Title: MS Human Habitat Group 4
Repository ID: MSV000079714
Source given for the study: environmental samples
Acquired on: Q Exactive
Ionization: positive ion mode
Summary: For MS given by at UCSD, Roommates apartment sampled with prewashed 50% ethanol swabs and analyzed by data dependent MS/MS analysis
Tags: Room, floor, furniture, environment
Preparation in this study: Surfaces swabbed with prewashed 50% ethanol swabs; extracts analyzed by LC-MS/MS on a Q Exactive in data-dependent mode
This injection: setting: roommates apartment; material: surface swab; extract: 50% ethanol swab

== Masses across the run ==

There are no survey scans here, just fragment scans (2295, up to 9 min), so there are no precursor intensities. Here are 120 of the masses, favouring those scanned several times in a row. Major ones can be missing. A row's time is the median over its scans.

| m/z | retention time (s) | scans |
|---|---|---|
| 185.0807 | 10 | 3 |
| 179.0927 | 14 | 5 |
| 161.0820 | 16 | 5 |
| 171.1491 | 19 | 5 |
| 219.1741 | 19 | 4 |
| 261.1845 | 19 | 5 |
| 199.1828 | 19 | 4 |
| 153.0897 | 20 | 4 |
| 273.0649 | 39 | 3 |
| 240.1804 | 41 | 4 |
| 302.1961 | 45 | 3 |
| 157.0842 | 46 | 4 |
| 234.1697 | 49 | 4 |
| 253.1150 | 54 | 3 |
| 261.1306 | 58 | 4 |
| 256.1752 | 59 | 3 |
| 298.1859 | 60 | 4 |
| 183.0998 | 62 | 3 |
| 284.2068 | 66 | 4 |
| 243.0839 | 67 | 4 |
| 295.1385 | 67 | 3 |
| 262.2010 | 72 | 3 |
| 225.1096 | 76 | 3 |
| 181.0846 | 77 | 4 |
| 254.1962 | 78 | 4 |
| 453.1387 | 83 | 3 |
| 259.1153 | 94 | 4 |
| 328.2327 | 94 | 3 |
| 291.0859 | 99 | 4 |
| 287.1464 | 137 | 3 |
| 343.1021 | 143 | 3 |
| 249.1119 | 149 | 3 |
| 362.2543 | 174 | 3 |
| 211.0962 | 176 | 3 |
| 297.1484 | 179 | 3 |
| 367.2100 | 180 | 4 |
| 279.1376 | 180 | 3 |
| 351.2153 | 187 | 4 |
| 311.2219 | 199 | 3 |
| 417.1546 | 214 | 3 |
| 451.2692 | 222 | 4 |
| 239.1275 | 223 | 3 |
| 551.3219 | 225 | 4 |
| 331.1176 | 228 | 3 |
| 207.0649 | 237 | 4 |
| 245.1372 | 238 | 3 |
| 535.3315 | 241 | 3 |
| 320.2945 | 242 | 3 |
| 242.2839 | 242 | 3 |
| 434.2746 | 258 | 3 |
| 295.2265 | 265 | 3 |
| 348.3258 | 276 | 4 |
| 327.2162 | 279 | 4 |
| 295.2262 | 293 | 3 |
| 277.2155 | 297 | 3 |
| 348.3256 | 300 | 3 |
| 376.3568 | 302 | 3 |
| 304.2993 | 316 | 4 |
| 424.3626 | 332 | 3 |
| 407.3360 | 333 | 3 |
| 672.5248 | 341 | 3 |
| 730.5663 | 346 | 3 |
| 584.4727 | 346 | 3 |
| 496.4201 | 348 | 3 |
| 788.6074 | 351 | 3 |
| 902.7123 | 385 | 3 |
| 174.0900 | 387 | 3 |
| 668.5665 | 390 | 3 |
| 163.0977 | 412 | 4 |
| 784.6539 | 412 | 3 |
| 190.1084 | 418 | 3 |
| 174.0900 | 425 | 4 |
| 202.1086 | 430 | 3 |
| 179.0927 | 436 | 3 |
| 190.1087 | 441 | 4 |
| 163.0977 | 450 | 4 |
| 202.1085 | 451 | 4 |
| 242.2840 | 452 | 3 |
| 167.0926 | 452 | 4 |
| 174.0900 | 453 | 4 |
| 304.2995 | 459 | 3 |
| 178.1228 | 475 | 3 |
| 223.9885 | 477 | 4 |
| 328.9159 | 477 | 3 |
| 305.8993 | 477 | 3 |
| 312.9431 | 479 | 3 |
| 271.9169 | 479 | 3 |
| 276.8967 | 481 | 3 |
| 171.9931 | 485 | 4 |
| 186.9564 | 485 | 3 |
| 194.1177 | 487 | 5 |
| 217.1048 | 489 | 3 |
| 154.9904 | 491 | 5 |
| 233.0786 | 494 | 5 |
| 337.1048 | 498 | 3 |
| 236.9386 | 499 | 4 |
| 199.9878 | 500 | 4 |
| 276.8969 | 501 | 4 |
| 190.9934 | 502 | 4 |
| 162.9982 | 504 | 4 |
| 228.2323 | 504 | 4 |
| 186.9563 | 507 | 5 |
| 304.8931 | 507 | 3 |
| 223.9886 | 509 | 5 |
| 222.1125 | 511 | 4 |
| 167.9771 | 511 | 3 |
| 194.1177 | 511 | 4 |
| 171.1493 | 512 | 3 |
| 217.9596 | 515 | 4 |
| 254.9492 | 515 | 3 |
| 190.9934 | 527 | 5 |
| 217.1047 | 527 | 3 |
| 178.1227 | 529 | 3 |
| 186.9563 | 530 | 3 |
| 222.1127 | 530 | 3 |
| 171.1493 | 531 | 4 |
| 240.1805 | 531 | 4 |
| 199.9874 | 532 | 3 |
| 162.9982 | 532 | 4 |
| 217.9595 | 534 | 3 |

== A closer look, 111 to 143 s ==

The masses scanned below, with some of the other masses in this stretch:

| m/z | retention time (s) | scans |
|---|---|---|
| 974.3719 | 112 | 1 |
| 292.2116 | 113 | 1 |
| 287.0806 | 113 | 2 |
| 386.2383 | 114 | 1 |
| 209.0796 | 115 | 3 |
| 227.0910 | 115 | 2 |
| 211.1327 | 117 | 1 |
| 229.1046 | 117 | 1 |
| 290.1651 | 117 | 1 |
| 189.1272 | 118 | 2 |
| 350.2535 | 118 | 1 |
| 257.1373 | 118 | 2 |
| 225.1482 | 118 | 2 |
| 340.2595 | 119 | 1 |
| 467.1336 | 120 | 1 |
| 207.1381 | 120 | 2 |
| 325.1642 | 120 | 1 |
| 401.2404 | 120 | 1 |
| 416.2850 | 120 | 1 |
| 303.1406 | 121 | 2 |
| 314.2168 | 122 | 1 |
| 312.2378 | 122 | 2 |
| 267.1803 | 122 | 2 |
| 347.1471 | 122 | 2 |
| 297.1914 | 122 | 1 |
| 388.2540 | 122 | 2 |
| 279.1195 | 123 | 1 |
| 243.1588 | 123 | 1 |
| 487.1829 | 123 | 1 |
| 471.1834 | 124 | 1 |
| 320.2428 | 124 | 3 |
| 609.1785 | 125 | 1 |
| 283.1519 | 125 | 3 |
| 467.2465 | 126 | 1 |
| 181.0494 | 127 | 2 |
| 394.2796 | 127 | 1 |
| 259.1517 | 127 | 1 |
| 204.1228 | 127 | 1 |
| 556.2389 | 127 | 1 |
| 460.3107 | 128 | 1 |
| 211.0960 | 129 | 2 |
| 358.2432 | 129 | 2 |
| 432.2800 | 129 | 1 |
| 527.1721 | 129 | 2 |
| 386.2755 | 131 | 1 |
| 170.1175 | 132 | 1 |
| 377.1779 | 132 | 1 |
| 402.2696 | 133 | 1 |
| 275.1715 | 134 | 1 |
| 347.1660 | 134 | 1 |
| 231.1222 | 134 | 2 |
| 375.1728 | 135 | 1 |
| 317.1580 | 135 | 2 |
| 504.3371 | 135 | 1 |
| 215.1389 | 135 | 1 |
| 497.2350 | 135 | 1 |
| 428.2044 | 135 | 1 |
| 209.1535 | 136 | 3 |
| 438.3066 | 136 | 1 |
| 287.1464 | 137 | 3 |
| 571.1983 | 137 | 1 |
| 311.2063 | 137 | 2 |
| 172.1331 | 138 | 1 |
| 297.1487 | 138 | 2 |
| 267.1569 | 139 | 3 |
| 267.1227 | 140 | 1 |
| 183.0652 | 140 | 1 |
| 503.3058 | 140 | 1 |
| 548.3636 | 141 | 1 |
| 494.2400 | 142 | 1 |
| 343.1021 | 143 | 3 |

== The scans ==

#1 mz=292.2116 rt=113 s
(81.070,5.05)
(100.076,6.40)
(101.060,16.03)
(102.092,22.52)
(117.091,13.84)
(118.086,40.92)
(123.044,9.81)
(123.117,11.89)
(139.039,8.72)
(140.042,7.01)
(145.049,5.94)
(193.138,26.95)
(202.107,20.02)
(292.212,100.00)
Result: By mass alone: 118.086 C5H12NO2+, 102.092 C5H12NO+, 101.060 C5H9O2+, 100.076 C5H10NO+, 81.070 C6H9+.

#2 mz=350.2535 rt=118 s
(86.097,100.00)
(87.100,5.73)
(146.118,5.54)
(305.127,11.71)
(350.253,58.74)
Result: Candidate ion formulas, none certain: C17H36NO6+, score 0.66. By mass alone: 86.097 C5H12N+.

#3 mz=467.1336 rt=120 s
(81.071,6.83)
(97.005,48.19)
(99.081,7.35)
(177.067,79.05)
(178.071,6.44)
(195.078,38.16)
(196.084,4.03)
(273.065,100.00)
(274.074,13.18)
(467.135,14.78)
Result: By mass alone: 99.081 C6H11O+, 81.071 C6H9+.

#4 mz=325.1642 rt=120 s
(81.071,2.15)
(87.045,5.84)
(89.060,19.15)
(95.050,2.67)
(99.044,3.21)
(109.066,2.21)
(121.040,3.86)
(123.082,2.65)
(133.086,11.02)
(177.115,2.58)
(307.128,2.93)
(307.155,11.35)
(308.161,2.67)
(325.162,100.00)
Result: Best ion formula, uncertain: C15H26NaO6+.
Peaks:
m/z 87.045 C4H7O2+
m/z 89.060 C4H9O2+
m/z 99.044 C5H7O2+
m/z 325.162 C15H26NaO6+ precursor

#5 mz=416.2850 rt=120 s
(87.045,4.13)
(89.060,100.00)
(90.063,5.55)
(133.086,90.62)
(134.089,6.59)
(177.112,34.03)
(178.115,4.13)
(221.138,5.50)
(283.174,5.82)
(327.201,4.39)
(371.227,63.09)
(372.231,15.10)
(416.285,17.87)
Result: Likely formula C18H38O9 ([M+NH4]+, ion C18H42NO9+). Likely class: Organooxygen compounds.
Peaks:
m/z 87.045 C4H7O2+
m/z 89.060 C4H9O2+
m/z 177.112 C8H17O4+
m/z 221.138 C10H21O5+
m/z 283.174 C12H27O7+ (C6H15NO2 lost)
m/z 327.201 C14H31O8+ (C4H11NO lost)
m/z 371.227 C16H35O9+ (C2H7N lost)
m/z 416.285 C18H42NO9+ precursor
Candidates for C18H38O9 [M+NH4]+, with the chance of each:
3,6,9,12,15,18,21,24-octaoxahexacosan-1-ol, CCOCCOCCOCCOCCOCCOCCOCCOCCO (41%)
something else (59%)

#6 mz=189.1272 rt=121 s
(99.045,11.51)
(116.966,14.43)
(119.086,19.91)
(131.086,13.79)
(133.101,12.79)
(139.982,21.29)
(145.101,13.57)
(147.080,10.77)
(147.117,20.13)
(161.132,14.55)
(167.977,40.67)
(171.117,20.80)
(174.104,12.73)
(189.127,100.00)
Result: Ion formula C13H17O+; adduct and structure open.
Peaks:
m/z 119.086 C9H11+ (C4H6O lost)
m/z 131.086 C10H11+ (C3H6O lost)
m/z 145.101 C11H13+ (C2H4O lost)
m/z 147.080 C10H11O+ (C3H6 lost)
m/z 147.117 C11H15+ (C2H2O lost)
m/z 161.132 C12H17+ (CO lost)
m/z 171.117 C13H15+ (H2O lost)
m/z 174.104 C12H14O+•
m/z 189.127 C13H17O+ precursor

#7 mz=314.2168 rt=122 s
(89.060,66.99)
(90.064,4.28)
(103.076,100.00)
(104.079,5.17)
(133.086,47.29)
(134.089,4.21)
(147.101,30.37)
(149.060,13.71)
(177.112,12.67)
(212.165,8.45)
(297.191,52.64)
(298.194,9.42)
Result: [M+NH4]+ of C13H28O7, probably hexaethylene glycol monomethyl ether, COCCOCCOCCOCCOCCOCCO.
Peaks:
m/z 89.060 C4H9O2+
m/z 103.076 C5H11O2+
m/z 147.101 C7H15O3+
m/z 149.060 C9H9O2+
m/z 212.165 C12H22NO2+
m/z 297.191 C13H29O7+ (NH3 lost)
Candidates for C13H28O7 [M+NH4]+, with the chance of each:
hexaethylene glycol monomethyl ether, COCCOCCOCCOCCOCCOCCO (71%)
something else (29%)

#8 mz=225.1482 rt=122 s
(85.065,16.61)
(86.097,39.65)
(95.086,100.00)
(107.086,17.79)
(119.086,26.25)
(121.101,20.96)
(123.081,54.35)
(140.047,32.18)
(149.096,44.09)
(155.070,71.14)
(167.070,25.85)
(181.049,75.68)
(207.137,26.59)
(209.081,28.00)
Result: Losses from the precursor: H2O to 207.137. By mass alone: 121.101 C9H13+, 119.086 C9H11+, 107.086 C8H11+, 95.086 C7H11+, 86.097 C5H12N+, 85.065 C5H9O+.

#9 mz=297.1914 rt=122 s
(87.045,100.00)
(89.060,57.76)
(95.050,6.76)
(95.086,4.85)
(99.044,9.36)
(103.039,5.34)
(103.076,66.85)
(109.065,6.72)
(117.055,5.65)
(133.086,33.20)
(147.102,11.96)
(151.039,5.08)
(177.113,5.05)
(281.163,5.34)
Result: Appears at about the same time as scan 7, and together they fit one molecule, C13H28O7, as [M+NH4]+ there and [M+H]+ here. [M+H]+ of C13H28O7; best candidate, uncertain: hexaethylene glycol monomethyl ether, COCCOCCOCCOCCOCCOCCO.
Peaks:
m/z 87.045 C4H7O2+
m/z 89.060 C4H9O2+
m/z 95.050 C6H7O+
m/z 95.086 C7H11+
m/z 99.044 C5H7O2+
m/z 103.039 C4H7O3+
m/z 103.076 C5H11O2+ (C8H18O5 lost)
m/z 109.065 C7H9O+
m/z 117.055 C5H9O3+
m/z 147.102 C7H15O3+ (C6H14O4 lost)
m/z 177.113 C8H17O4+ (C5H12O3 lost)
Candidates for C13H28O7 [M+H]+, with the chance of each:
hexaethylene glycol monomethyl ether, COCCOCCOCCOCCOCCOCCO (59%)
something else (41%)

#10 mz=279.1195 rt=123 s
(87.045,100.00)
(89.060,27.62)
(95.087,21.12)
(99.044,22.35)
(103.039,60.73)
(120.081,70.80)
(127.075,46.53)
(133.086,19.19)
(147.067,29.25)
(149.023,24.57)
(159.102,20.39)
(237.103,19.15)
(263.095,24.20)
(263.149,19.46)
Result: By mass alone: 159.102 C8H15O3+, 103.039 C4H7O3+, 99.044 C5H7O2+, 89.060 C4H9O2+, 87.045 C4H7O2+.

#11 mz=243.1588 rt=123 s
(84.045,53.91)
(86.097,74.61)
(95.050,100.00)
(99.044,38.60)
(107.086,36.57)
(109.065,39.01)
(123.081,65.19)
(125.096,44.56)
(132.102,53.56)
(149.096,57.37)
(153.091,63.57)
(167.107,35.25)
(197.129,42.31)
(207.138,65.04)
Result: Losses from the precursor: 2 H2O to 207.138. By mass alone: 109.065 C7H9O+, 107.086 C8H11+, 99.044 C5H7O2+, 95.050 C6H7O+, 86.097 C5H12N+.

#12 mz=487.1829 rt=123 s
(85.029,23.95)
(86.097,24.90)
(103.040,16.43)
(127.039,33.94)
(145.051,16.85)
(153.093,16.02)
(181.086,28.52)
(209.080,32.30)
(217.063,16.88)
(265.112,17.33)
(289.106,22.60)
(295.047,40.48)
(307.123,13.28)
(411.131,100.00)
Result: By mass alone: 86.097 C5H12N+, 85.029 C4H5O2+.

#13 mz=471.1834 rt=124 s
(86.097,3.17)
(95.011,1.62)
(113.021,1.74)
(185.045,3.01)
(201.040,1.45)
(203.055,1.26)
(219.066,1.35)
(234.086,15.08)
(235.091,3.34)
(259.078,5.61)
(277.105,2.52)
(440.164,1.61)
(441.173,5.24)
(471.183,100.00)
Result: Losses from the precursor: CH2O to 441.173. By mass alone: 86.097 C5H12N+.

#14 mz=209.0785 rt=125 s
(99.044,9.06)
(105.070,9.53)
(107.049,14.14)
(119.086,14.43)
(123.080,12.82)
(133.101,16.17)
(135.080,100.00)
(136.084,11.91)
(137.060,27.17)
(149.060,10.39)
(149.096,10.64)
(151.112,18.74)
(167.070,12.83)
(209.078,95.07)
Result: Likely formula C9H14O4 ([M+Na]+, ion C9H14NaO4+). Another ion of the same compound would help confirm this.
Peaks:
m/z 99.044 C5H7O2+ (C4H7NaO2 lost)
m/z 105.070 C8H9+
m/z 107.049 C7H7O+
m/z 123.080 C8H11O+ (CH3NaO3 lost)
m/z 135.080 C9H11O+
m/z 137.060 C8H9O2+
m/z 149.060 C9H9O2+
m/z 167.070 C9H11O3+
m/z 209.078 C9H14NaO4+ precursor

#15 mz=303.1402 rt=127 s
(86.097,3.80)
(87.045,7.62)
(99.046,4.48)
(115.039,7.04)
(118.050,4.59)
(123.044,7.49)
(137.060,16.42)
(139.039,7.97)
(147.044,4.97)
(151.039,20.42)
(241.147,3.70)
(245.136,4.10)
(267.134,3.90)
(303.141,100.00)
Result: By mass alone: 87.045 C4H7O2+, 86.097 C5H12N+.

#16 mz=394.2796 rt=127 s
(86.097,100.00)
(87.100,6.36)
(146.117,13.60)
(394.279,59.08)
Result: Likely formula C19H39NO7 ([M+H]+, ion C19H40NO7+).
Peaks:
m/z 86.097 C5H12N+
m/z 146.117 C7H16NO2+
m/z 394.279 C19H40NO7+ precursor

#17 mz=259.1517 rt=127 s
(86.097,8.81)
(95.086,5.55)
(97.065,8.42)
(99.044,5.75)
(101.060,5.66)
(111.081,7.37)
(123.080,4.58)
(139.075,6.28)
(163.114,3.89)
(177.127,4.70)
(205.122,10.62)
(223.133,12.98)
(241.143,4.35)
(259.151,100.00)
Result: By mass alone: 95.086 C7H11+, 86.097 C5H12N+.

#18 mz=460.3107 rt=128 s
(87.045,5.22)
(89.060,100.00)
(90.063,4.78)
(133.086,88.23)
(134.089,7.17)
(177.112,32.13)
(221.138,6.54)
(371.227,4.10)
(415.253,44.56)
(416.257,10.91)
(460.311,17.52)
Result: [M+NH4]+ of C20H42O10; best candidate, uncertain: PEG-10EO, CCOCCOCCOCCOCCOCCOCCOCCOCCOCCO. Likely class: Organooxygen compounds.
Peaks:
m/z 87.045 C4H7O2+
m/z 89.060 C4H9O2+
m/z 177.112 C8H17O4+
m/z 221.138 C10H21O5+
m/z 371.227 C16H35O9+ (C4H11NO lost)
m/z 415.253 C18H39O10+ (C2H7N lost)
m/z 460.311 C20H46NO10+ precursor
Candidates for C20H42O10 [M+NH4]+, with the chance of each:
PEG-10EO, CCOCCOCCOCCOCCOCCOCCOCCOCCOCCO (55%)
something else (45%)

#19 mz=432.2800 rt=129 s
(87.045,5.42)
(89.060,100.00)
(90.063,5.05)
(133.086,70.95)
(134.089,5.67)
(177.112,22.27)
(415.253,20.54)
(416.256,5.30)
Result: [M+NH4]+ of C18H38O10, probably Nonaethylene glycol, OCCOCCOCCOCCOCCOCCOCCOCCOCCO. Likely class: Organooxygen compounds.
Peaks:
m/z 87.045 C4H7O2+
m/z 89.060 C4H9O2+
m/z 177.112 C8H17O4+
m/z 415.253 C18H39O10+ (NH3 lost)
Candidates for C18H38O10 [M+NH4]+, with the chance of each:
Nonaethylene glycol, OCCOCCOCCOCCOCCOCCOCCOCCOCCO (88%)
something else (12%)

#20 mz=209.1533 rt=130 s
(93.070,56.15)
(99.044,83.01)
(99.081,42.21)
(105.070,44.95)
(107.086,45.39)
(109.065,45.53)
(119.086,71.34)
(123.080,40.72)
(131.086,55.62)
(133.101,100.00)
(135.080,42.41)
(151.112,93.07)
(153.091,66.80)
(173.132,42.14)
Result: Losses from the precursor: 2 H2O to 173.132, C4H8 to 153.091. By mass alone: 119.086 C9H11+, 107.086 C8H11+, 105.070 C8H9+, 99.081 C6H11O+, 99.044 C5H7O2+, 93.070 C7H9+.

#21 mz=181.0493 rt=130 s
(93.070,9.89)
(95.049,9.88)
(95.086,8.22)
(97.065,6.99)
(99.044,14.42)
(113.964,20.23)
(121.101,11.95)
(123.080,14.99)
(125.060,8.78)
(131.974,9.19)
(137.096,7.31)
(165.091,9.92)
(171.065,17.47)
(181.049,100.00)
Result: Ion formula C9H9O4+; adduct and structure open.

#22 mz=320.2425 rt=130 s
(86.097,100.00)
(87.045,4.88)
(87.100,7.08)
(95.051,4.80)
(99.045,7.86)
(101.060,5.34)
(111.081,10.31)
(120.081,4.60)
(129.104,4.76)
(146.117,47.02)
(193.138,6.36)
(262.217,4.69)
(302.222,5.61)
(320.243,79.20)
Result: Best ion formula, uncertain: C16H34NO5+. The call may need more than this one scan.
Peaks:
m/z 87.045 C4H7O2+
m/z 99.045 C5H7O2+
m/z 101.060 C5H9O2+
m/z 111.081 C7H11O+
m/z 320.243 C16H34NO5+ precursor

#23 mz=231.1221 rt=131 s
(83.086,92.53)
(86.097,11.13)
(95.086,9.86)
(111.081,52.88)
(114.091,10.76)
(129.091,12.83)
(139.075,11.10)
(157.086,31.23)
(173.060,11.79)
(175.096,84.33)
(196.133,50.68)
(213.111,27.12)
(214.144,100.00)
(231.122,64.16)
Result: Losses from the precursor: H2O to 213.111. By mass alone: 111.081 C7H11O+, 95.086 C7H11+, 86.097 C5H12N+, 83.086 C6H11+.

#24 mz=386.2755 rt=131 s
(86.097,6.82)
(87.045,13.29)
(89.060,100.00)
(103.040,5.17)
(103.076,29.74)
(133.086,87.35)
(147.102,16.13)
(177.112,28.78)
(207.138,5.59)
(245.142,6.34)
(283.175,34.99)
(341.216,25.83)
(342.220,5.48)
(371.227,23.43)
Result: Best ion formula, uncertain: C17H40NO8+.
Peaks:
m/z 87.045 C4H7O2+
m/z 89.060 C4H9O2+
m/z 103.076 C5H11O2+
m/z 147.102 C7H15O3+
m/z 177.112 C8H17O4+
m/z 207.138 C13H19O2+
m/z 283.175 C12H27O7+ (C5H13NO lost)
m/z 341.216 C15H33O8+ (C2H7N lost)

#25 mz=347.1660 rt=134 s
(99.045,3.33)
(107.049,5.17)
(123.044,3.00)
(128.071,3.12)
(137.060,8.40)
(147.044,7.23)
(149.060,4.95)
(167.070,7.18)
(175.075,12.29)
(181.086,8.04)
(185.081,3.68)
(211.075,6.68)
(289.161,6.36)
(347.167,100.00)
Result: By mass alone: 128.071 C6H10NO2+, 99.045 C5H7O2+.

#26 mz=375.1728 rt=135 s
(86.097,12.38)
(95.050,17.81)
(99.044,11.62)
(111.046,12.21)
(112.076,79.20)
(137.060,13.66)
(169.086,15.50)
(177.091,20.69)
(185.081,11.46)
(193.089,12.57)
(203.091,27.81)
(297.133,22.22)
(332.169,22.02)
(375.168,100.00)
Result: Losses from the precursor: HNCO to 332.169. By mass alone: 112.076 C6H10NO+, 99.044 C5H7O2+, 95.050 C6H7O+, 86.097 C5H12N+.

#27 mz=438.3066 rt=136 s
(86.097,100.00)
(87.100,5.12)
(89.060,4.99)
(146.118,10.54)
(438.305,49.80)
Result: Best ion formula, uncertain: C21H44NO8+. The call may need more than this one scan.
Peaks:
m/z 86.097 C5H12N+
m/z 89.060 C4H9O2+
m/z 146.118 C7H16NO2+
m/z 438.305 C21H44NO8+ precursor

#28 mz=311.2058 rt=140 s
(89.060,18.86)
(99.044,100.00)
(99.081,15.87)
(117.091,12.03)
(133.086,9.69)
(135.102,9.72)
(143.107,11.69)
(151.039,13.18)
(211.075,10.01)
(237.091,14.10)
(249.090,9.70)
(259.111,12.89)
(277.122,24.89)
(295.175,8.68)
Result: Likely formula C14H30O7 ([M+H]+, ion C14H31O7+). This scan alone may not settle the call.
Peaks:
m/z 89.060 C4H9O2+
m/z 99.044 C5H7O2+
m/z 99.081 C6H11O+
m/z 117.091 C6H13O2+ (C8H18O5 lost)
m/z 135.102 C6H15O3+ (C8H16O4 lost)
m/z 143.107 C8H15O2+
m/z 295.175 C13H27O7+ (CH4 lost)

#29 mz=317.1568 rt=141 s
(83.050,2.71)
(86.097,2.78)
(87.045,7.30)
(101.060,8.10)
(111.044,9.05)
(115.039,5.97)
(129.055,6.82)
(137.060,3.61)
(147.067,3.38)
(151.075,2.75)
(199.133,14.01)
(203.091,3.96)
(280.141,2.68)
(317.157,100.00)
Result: By mass alone: 115.039 C5H7O3+, 111.044 C6H7O2+, 101.060 C5H9O2+, 87.045 C4H7O2+, 86.097 C5H12N+, 83.050 C5H7O+.

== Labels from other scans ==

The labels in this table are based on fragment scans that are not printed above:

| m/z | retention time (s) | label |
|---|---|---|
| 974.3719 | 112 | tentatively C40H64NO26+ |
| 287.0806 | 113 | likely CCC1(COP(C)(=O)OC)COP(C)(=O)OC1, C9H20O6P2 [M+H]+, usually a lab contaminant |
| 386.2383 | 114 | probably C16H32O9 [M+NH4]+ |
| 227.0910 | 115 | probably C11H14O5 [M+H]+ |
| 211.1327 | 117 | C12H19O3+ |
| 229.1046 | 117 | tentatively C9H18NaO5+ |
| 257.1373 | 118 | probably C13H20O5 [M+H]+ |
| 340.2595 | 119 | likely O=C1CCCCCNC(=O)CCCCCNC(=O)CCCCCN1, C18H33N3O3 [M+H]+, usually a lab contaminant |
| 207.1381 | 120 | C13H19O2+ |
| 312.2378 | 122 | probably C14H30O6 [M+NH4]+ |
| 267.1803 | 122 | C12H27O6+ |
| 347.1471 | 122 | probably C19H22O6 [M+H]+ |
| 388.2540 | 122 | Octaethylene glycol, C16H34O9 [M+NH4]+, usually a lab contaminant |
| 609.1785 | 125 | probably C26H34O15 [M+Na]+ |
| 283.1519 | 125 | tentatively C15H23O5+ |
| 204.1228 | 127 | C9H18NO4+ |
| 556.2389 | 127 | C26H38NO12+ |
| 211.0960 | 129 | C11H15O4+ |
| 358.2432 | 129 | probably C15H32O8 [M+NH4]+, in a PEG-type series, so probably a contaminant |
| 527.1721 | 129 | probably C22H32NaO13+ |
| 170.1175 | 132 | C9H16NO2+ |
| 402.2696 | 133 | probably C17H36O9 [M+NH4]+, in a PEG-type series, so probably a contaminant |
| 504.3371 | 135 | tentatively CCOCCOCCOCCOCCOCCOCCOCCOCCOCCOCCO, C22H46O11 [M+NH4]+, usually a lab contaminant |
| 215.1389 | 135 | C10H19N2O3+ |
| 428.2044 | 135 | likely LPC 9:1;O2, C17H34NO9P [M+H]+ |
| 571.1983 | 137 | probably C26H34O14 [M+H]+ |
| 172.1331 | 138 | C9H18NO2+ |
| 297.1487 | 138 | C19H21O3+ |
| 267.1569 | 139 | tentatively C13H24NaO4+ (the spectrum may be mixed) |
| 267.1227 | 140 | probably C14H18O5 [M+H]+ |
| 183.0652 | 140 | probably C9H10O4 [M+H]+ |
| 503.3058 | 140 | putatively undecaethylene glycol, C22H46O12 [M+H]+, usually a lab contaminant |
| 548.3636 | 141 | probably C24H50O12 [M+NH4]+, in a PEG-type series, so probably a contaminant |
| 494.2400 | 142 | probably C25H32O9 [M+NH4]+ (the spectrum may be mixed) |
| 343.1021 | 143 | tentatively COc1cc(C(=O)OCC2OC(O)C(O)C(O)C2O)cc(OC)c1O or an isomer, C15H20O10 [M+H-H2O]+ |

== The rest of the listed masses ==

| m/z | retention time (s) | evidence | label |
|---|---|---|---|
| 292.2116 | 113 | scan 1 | unlabelled |
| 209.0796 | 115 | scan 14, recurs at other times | probably C9H14O4 [M+Na]+ (perhaps background, or a peak's tail) |
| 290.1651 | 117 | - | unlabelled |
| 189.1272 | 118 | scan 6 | C13H17O+ |
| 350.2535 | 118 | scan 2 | unlabelled |
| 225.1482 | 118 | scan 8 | unlabelled |
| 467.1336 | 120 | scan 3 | unlabelled |
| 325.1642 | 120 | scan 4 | tentatively C15H26NaO6+ |
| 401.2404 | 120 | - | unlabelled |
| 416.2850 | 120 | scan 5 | probably C18H38O9 [M+NH4]+, in a PEG-type series, so probably a contaminant |
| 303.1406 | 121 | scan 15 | unlabelled |
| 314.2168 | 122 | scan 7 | likely hexaethylene glycol monomethyl ether, C13H28O7 [M+NH4]+, usually a lab contaminant |
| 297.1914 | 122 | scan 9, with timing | probably [M+H]+ of the molecule that gives 314.2168 (likely hexaethylene glycol monomethyl ether), usually a lab contaminant |
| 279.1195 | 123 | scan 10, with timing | probably [M+Na]+ of the molecule that gives 257.1373 (C13H20O5) |
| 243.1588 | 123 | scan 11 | unlabelled |
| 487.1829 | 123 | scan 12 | unlabelled |
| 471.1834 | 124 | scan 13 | unlabelled |
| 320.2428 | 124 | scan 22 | tentatively C16H34NO5+ |
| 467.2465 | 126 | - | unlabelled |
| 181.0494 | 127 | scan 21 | probably C9H9O4+ |
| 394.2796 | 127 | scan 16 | probably C19H39NO7 [M+H]+ |
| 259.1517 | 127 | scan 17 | unlabelled |
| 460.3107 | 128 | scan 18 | tentatively PEG-10EO, C20H42O10 [M+NH4]+, usually a lab contaminant |
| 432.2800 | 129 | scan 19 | likely Nonaethylene glycol, C18H38O10 [M+NH4]+, usually a lab contaminant |
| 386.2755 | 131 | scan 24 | tentatively C17H40NO8+ |
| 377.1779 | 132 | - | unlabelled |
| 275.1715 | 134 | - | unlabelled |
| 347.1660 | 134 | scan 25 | unlabelled |
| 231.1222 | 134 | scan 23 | unlabelled |
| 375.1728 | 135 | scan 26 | unlabelled |
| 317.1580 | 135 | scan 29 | unlabelled |
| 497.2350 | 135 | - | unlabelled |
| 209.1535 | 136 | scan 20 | unlabelled |
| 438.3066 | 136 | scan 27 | tentatively C21H44NO8+ |
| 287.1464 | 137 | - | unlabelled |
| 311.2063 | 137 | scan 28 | probably C14H30O7 [M+H]+ |

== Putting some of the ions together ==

- At 118 s, 2 masses probably come from one molecule, C13H20O5: 257.1373 [M+H]+ and 279.1195 [M+Na]+.
- At 122 s, 2 masses probably come from one molecule, likely hexaethylene glycol monomethyl ether (C13H28O7), usually a lab contaminant: 314.2168 [M+NH4]+ and 297.1914 [M+H]+.